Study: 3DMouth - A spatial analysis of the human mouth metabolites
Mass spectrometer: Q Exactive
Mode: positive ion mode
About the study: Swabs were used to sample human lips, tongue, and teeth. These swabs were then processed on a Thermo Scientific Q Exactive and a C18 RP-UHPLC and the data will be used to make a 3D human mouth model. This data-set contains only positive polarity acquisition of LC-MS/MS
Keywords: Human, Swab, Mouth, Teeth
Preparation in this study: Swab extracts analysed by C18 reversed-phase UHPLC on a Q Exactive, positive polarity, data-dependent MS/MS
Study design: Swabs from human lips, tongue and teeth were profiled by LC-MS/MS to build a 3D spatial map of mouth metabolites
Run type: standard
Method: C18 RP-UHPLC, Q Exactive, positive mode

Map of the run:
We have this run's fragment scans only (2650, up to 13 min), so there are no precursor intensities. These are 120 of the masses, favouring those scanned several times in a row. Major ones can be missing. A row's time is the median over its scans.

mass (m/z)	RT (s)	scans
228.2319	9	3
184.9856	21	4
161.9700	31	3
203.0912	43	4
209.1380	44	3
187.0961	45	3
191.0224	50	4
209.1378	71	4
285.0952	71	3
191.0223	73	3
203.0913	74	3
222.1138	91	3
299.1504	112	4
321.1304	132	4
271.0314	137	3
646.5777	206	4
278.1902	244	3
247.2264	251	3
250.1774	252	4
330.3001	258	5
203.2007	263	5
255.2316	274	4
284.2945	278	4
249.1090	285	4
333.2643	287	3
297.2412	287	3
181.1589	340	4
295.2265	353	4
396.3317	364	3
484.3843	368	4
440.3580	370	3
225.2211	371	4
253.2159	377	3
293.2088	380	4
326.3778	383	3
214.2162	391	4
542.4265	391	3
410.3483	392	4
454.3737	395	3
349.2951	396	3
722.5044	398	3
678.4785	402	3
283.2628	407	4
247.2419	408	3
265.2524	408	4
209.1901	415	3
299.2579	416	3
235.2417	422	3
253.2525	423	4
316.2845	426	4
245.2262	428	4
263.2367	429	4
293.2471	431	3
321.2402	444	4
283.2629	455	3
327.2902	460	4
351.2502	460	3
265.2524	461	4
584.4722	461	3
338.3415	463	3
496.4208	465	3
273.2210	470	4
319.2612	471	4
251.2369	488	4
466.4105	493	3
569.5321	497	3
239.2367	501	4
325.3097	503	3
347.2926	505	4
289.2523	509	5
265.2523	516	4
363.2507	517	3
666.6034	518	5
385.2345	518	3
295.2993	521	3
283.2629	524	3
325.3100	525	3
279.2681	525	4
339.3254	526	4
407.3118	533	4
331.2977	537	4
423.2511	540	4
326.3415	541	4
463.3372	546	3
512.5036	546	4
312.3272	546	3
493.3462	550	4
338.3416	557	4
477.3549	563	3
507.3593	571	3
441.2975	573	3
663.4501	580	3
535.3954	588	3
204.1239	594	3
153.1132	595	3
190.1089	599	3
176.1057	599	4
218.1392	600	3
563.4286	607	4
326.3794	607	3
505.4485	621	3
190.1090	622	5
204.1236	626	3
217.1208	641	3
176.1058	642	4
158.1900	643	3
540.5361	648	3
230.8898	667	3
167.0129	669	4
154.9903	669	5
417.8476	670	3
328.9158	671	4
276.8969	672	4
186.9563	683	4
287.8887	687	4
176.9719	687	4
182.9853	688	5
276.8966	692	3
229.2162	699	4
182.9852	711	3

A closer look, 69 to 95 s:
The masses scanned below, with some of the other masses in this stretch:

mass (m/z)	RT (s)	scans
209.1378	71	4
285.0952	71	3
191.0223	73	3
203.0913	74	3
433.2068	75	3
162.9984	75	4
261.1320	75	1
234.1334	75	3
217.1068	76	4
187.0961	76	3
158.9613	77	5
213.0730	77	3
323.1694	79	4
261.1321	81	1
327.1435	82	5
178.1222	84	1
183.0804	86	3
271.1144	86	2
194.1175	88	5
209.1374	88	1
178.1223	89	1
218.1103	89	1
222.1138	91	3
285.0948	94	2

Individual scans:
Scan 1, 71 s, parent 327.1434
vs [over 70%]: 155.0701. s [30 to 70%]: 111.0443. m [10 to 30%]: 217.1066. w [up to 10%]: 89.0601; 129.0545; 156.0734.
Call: Tentative composition C16H23O7+.
Annotated peaks: 217.1066 C10H17O5+; 155.0701 C8H11O3+; 129.0545 C6H9O3+; 111.0443 C6H7O2+; 89.0601 C4H9O2+

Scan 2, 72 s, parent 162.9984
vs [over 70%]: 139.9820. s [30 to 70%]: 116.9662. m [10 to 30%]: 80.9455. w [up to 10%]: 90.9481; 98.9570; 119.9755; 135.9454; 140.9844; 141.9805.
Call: Reads as inorganic or metal-containing ion.

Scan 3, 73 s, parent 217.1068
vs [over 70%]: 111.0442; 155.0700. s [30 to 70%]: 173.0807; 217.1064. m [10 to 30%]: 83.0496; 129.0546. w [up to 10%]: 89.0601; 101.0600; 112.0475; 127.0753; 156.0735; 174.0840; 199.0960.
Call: Composition C10H17O5+; not identified further.
Annotated peaks: 217.1064 precursor; 199.0960 C10H15O4+ (H2O lost); 173.0807 C8H13O4+ (C2H4O lost); 155.0700 C8H11O3+ (C2H6O2 lost); 129.0546 C6H9O3+ (C4H8O2 lost); 127.0753 C7H11O2+ (C3H6O3 lost); 111.0442 C6H7O2+; 101.0600 C5H9O2+; 89.0601 C4H9O2+; 83.0496 C5H7O+

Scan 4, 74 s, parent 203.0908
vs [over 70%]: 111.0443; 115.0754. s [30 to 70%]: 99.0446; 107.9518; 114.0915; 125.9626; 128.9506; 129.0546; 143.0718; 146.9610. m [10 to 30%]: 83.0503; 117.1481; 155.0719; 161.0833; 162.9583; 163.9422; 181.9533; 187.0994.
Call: C9H15O5+; most likely C9H14O5 as [M+H]+. No structure assigned.

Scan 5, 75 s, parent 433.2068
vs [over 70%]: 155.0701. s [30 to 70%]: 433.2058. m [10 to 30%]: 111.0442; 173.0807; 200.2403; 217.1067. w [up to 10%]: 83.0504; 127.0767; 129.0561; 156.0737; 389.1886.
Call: [M+H]+ of C20H32O10; best candidate, uncertain: 1,4,7,14,17,20-hexaoxacyclohexacosane-8,13,21,26-tetrone, O=C1CCCCC(=O)OCCOCCOC(=O)CCCCC(=O)OCCOCCO1. Likely class: Carboxylic acids and derivatives.
Annotated peaks: 433.2058 precursor; 217.1067 C10H17O5+; 173.0807 C8H13O4+; 155.0701 C8H11O3+; 111.0442 C6H7O2+
Structure candidates for C20H32O10 [M+H]+, most likely first: 1,4,7,14,17,20-hexaoxacyclohexacosane-8,13,21,26-tetrone, O=C1CCCCC(=O)OCCOCCOC(=O)CCCCC(=O)OCCOCCO1 0.65; something else 0.35

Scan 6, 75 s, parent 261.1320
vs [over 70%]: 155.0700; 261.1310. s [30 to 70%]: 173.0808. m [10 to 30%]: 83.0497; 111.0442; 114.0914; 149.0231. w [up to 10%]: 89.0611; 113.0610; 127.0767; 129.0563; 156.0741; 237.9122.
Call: Reads as magnesium adduct ion (MgC12H19N3O2+).

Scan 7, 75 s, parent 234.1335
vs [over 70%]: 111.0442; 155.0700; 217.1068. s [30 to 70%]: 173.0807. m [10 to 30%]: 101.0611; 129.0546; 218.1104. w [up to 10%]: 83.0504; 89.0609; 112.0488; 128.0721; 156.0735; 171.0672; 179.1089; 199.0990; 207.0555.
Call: Composition C10H20NO5+; not identified further.
Annotated peaks: 217.1068 C10H17O5+ (NH3 lost); 173.0807 C8H13O4+ (C2H7NO lost); 155.0700 C8H11O3+; 129.0546 C6H9O3+; 111.0442 C6H7O2+

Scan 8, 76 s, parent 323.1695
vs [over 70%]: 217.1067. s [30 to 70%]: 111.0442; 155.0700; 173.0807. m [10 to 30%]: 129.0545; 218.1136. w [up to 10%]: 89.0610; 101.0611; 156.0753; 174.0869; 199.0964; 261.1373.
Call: Composition C14H27O8+; not identified further. Likely class: Fatty Acyls.
Annotated peaks: 217.1067 C10H17O5+; 173.0807 C8H13O4+; 155.0700 C8H11O3+; 129.0545 C6H9O3+; 111.0442 C6H7O2+

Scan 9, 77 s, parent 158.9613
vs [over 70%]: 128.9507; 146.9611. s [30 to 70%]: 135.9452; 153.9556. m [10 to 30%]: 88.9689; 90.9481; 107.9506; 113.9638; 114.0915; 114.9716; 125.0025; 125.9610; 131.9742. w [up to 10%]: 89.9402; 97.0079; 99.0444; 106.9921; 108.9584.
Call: Reads as salt cluster ion.

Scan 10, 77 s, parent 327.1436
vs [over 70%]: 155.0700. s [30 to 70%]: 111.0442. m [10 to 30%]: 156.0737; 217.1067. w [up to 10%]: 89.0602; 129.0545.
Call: Tentative composition C16H23O7+.
Annotated peaks: 217.1067 C10H17O5+; 155.0700 C8H11O3+; 129.0545 C6H9O3+; 111.0442 C6H7O2+; 89.0602 C4H9O2+

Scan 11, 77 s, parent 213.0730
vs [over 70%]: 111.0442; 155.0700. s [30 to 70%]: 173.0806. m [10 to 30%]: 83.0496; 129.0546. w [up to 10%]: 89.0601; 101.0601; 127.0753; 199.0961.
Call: Tentative composition C8H14NaO5+.
Annotated peaks: 173.0806 C8H13O4+ (HNaO lost); 155.0700 C8H11O3+; 129.0546 C6H9O3+ (C2H5NaO2 lost); 127.0753 C7H11O2+ (CH3NaO3 lost); 111.0442 C6H7O2+; 101.0601 C5H9O2+; 89.0601 C4H9O2+; 83.0496 C5H7O+
Structure candidates for C8H14O5 [M+Na]+, most likely first: 6-(2-hydroxyethoxy)-6-oxohexanoic acid, O=C(O)CCCCC(=O)OCCO 0.25; 2-hydroxyethyl 3-(2-hydroxyethoxy)-2-methylprop-2-enoate, CC(=COCCO)C(=O)OCCO 0.04; something else 0.71

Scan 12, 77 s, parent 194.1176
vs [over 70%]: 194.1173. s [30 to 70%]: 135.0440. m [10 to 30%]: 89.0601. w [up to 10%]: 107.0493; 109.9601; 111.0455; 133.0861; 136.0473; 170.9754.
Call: Composition C11H16NO2+; not identified further.
Annotated peaks: 194.1173 precursor; 135.0440 C8H7O2+ (C3H9N lost); 107.0493 C7H7O+ (C4H9NO lost)

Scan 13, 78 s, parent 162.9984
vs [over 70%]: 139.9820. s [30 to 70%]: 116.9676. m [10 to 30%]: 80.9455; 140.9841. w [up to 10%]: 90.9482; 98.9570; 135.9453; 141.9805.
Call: Reads as inorganic or metal-containing ion.

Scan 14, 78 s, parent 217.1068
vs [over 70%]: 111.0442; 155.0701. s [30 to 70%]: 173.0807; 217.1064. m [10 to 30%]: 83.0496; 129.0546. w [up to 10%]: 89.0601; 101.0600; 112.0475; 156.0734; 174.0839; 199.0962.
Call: Composition C10H17O5+; not identified further.
Annotated peaks: 217.1064 precursor; 199.0962 C10H15O4+ (H2O lost); 173.0807 C8H13O4+ (C2H4O lost); 155.0701 C8H11O3+ (C2H6O2 lost); 129.0546 C6H9O3+ (C4H8O2 lost); 111.0442 C6H7O2+; 101.0600 C5H9O2+; 89.0601 C4H9O2+; 83.0496 C5H7O+

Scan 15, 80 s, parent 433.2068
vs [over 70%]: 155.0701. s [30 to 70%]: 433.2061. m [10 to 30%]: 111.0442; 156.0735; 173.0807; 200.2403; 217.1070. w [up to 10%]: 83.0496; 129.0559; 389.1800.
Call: [M+H]+ of C20H32O10; best candidate, uncertain: 1,4,7,14,17,20-hexaoxacyclohexacosane-8,13,21,26-tetrone, O=C1CCCCC(=O)OCCOCCOC(=O)CCCCC(=O)OCCOCCO1. Likely class: Carboxylic acids and derivatives.
Annotated peaks: 433.2061 precursor; 389.1800 C18H29O9+ (C2H4O lost); 217.1070 C10H17O5+; 173.0807 C8H13O4+; 155.0701 C8H11O3+; 111.0442 C6H7O2+; 83.0496 C5H7O+
Structure candidates for C20H32O10 [M+H]+, most likely first: 1,4,7,14,17,20-hexaoxacyclohexacosane-8,13,21,26-tetrone, O=C1CCCCC(=O)OCCOCCOC(=O)CCCCC(=O)OCCOCCO1 0.66; something else 0.34

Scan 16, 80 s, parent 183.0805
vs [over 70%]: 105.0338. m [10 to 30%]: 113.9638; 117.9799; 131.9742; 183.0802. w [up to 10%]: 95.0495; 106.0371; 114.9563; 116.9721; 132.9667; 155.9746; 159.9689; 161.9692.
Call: Benzophenone, O=C(c1ccccc1)c1ccccc1; C13H10O, [M+H]+. No standard was run. Likely class: Benzene and substituted derivatives.
Annotated peaks: 183.0802 precursor; 105.0338 C7H5O+ benzoyl; 95.0495 C6H7O+ (C7H4 lost)
Structure candidates for C13H10O [M+H]+, most likely first: Benzophenone, O=C(c1ccccc1)c1ccccc1 0.93; something else 0.07

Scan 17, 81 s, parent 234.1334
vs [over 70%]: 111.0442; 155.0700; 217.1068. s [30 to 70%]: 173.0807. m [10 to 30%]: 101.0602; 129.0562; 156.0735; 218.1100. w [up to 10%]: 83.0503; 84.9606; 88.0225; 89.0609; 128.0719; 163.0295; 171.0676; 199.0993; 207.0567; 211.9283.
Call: Tentatively Lactone G (AA-DEG), O=C1CCCCC(=O)OCCOCCO1 or a related isomer (C10H16O5, [M+NH4]+). This scan alone may not settle the call.
Annotated peaks: 217.1068 C10H17O5+ (NH3 lost); 173.0807 C8H13O4+ (C2H7NO lost); 155.0700 C8H11O3+; 111.0442 C6H7O2+; 101.0602 C5H9O2+
Structure candidates for C10H16O5 [M+NH4]+, most likely first: Lactone G (AA-DEG), O=C1CCCCC(=O)OCCOCCO1 0.43; something else 0.57

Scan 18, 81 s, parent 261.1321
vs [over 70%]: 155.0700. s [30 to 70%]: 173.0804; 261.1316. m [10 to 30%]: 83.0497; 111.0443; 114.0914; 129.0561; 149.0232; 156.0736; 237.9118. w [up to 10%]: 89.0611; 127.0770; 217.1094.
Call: Reads as magnesium adduct ion (MgC12H19N3O2+).

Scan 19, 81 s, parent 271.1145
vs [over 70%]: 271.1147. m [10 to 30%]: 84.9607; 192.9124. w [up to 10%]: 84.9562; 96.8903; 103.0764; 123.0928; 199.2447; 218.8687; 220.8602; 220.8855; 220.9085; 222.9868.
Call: Composition C11H20NaO6+; not identified further. Another ion of the same compound would help confirm this.

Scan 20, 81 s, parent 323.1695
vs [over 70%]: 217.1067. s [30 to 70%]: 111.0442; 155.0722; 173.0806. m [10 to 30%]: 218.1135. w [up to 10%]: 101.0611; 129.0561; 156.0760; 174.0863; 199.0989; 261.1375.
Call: Composition C14H27O8+; not identified further. Likely class: Fatty Acyls.
Annotated peaks: 217.1067 C10H17O5+; 173.0806 C8H13O4+; 111.0442 C6H7O2+

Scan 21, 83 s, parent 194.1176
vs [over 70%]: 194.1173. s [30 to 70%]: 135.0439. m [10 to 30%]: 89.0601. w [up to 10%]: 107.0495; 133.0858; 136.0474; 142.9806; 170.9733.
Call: Composition C11H16NO2+; not identified further.
Annotated peaks: 194.1173 precursor; 135.0439 C8H7O2+ (C3H9N lost); 107.0495 C7H7O+ (C4H9NO lost)

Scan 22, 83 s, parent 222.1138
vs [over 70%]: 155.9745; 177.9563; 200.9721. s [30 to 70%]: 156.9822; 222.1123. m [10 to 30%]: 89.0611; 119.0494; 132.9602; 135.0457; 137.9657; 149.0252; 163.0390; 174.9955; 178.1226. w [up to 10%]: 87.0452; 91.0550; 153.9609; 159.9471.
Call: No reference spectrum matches. No formula scored well. Low-mass fragments fit 91.0550 C7H7+.

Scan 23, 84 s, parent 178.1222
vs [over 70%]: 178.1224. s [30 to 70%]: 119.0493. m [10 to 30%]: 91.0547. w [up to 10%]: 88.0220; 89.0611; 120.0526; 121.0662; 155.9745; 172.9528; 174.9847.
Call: Composition C11H16NO+; not identified further.
Annotated peaks: 178.1224 precursor; 119.0493 C8H7O+ (C3H9N lost); 91.0547 C7H7+ (C4H9NO lost)

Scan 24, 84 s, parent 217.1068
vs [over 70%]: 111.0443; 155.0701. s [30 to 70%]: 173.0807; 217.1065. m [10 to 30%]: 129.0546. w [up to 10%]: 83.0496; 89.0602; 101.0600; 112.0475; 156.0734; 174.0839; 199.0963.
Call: Composition C10H17O5+; not identified further.
Annotated peaks: 217.1065 precursor; 199.0963 C10H15O4+ (H2O lost); 173.0807 C8H13O4+ (C2H4O lost); 155.0701 C8H11O3+ (C2H6O2 lost); 129.0546 C6H9O3+ (C4H8O2 lost); 111.0443 C6H7O2+; 101.0600 C5H9O2+; 89.0602 C4H9O2+; 83.0496 C5H7O+

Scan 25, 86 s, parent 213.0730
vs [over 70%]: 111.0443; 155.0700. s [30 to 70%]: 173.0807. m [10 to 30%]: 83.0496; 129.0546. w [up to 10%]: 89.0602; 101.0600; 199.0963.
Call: Tentative composition C8H14NaO5+.
Annotated peaks: 173.0807 C8H13O4+ (HNaO lost); 155.0700 C8H11O3+; 129.0546 C6H9O3+ (C2H5NaO2 lost); 111.0443 C6H7O2+; 101.0600 C5H9O2+; 89.0602 C4H9O2+; 83.0496 C5H7O+
Structure candidates for C8H14O5 [M+Na]+, most likely first: 6-(2-hydroxyethoxy)-6-oxohexanoic acid, O=C(O)CCCCC(=O)OCCO 0.25; 2-hydroxyethyl 3-(2-hydroxyethoxy)-2-methylprop-2-enoate, CC(=COCCO)C(=O)OCCO 0.04; something else 0.71

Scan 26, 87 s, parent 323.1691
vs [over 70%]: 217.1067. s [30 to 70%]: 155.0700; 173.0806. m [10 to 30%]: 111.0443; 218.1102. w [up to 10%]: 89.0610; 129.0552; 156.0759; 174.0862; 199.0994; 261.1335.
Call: Composition C14H27O8+; not identified further. Likely class: Fatty Acyls.
Annotated peaks: 261.1335 C12H21O6+ (C2H6O2 lost); 217.1067 C10H17O5+; 173.0806 C8H13O4+; 155.0700 C8H11O3+; 129.0552 C6H9O3+; 111.0443 C6H7O2+

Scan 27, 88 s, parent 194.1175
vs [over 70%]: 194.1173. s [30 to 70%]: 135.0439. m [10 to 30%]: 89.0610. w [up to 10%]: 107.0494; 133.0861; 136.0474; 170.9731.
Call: Composition C11H16NO2+; not identified further.
Annotated peaks: 194.1173 precursor; 135.0439 C8H7O2+ (C3H9N lost); 107.0494 C7H7O+ (C4H9NO lost)

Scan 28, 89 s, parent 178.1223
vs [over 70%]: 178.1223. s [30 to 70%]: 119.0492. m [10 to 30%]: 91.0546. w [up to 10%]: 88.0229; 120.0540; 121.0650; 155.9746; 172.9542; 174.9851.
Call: Composition C11H16NO+; not identified further.
Annotated peaks: 178.1223 precursor; 121.0650 C8H9O+ (C3H7N lost); 119.0492 C8H7O+ (C3H9N lost); 91.0546 C7H7+ (C4H9NO lost)

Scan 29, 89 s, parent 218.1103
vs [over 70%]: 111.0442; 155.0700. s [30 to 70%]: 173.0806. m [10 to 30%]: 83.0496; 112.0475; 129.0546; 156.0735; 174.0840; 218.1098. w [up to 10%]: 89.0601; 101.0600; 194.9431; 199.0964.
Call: [M+H]+ of C10H16O5; best candidate, uncertain: Lactone G (AA-DEG), O=C1CCCCC(=O)OCCOCCO1. What was isolated is the M+1 isotope of that ion.

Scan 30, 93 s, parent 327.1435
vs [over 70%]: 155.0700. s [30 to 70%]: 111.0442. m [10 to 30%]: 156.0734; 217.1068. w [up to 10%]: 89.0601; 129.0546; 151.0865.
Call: Tentative composition C16H23O7+.
Annotated peaks: 217.1068 C10H17O5+; 155.0700 C8H11O3+; 129.0546 C6H9O3+; 111.0442 C6H7O2+; 89.0601 C4H9O2+

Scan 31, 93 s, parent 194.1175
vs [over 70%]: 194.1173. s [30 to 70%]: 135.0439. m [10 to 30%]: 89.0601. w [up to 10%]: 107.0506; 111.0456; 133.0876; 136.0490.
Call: Composition C11H16NO2+; not identified further.
Annotated peaks: 194.1173 precursor; 135.0439 C8H7O2+ (C3H9N lost)

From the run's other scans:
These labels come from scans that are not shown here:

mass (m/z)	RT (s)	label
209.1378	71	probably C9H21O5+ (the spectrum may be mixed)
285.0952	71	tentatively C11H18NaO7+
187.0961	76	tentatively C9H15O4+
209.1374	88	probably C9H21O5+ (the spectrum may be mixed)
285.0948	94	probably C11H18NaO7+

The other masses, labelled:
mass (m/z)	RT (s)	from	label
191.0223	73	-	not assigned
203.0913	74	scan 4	probably C9H14O5 [M+H]+
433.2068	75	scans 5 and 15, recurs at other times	tentatively 1,4,7,14,17,20-hexaoxacyclohexacosane-8,13,21,26-tetrone, C20H32O10 [M+H]+, usually a lab contaminant (perhaps background, or a peak's tail)
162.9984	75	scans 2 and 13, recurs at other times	probably an inorganic or metal-containing ion (perhaps background, or a peak's tail)
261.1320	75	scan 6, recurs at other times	probably a magnesium adduct ion (perhaps background, or a peak's tail)
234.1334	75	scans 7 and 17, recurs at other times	tentatively Lactone G (AA-DEG) or an isomer, C10H16O5 [M+NH4]+, usually a lab contaminant (perhaps background, or a peak's tail)
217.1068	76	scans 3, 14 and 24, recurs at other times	C10H17O5+ (perhaps background, or a peak's tail)
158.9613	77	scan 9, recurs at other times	probably a salt cluster ion (perhaps background, or a peak's tail)
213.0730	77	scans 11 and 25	tentatively C8H14NaO5+
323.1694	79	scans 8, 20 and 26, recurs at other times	C14H27O8+ (perhaps background, or a peak's tail)
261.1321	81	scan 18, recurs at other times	probably a magnesium adduct ion (perhaps background, or a peak's tail)
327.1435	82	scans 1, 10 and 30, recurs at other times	tentatively C16H23O7+ (perhaps background, or a peak's tail)
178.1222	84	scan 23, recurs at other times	C11H16NO+ (perhaps background, or a peak's tail)
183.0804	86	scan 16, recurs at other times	Benzophenone, C13H10O [M+H]+, usually a lab contaminant (perhaps background, or a peak's tail)
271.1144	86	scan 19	probably C11H20NaO6+
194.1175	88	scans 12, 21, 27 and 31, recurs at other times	C11H16NO2+ (perhaps background, or a peak's tail)
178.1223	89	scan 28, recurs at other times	C11H16NO+ (perhaps background, or a peak's tail)
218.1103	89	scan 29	perhaps an isotope peak of C10H17O5+
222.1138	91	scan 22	not assigned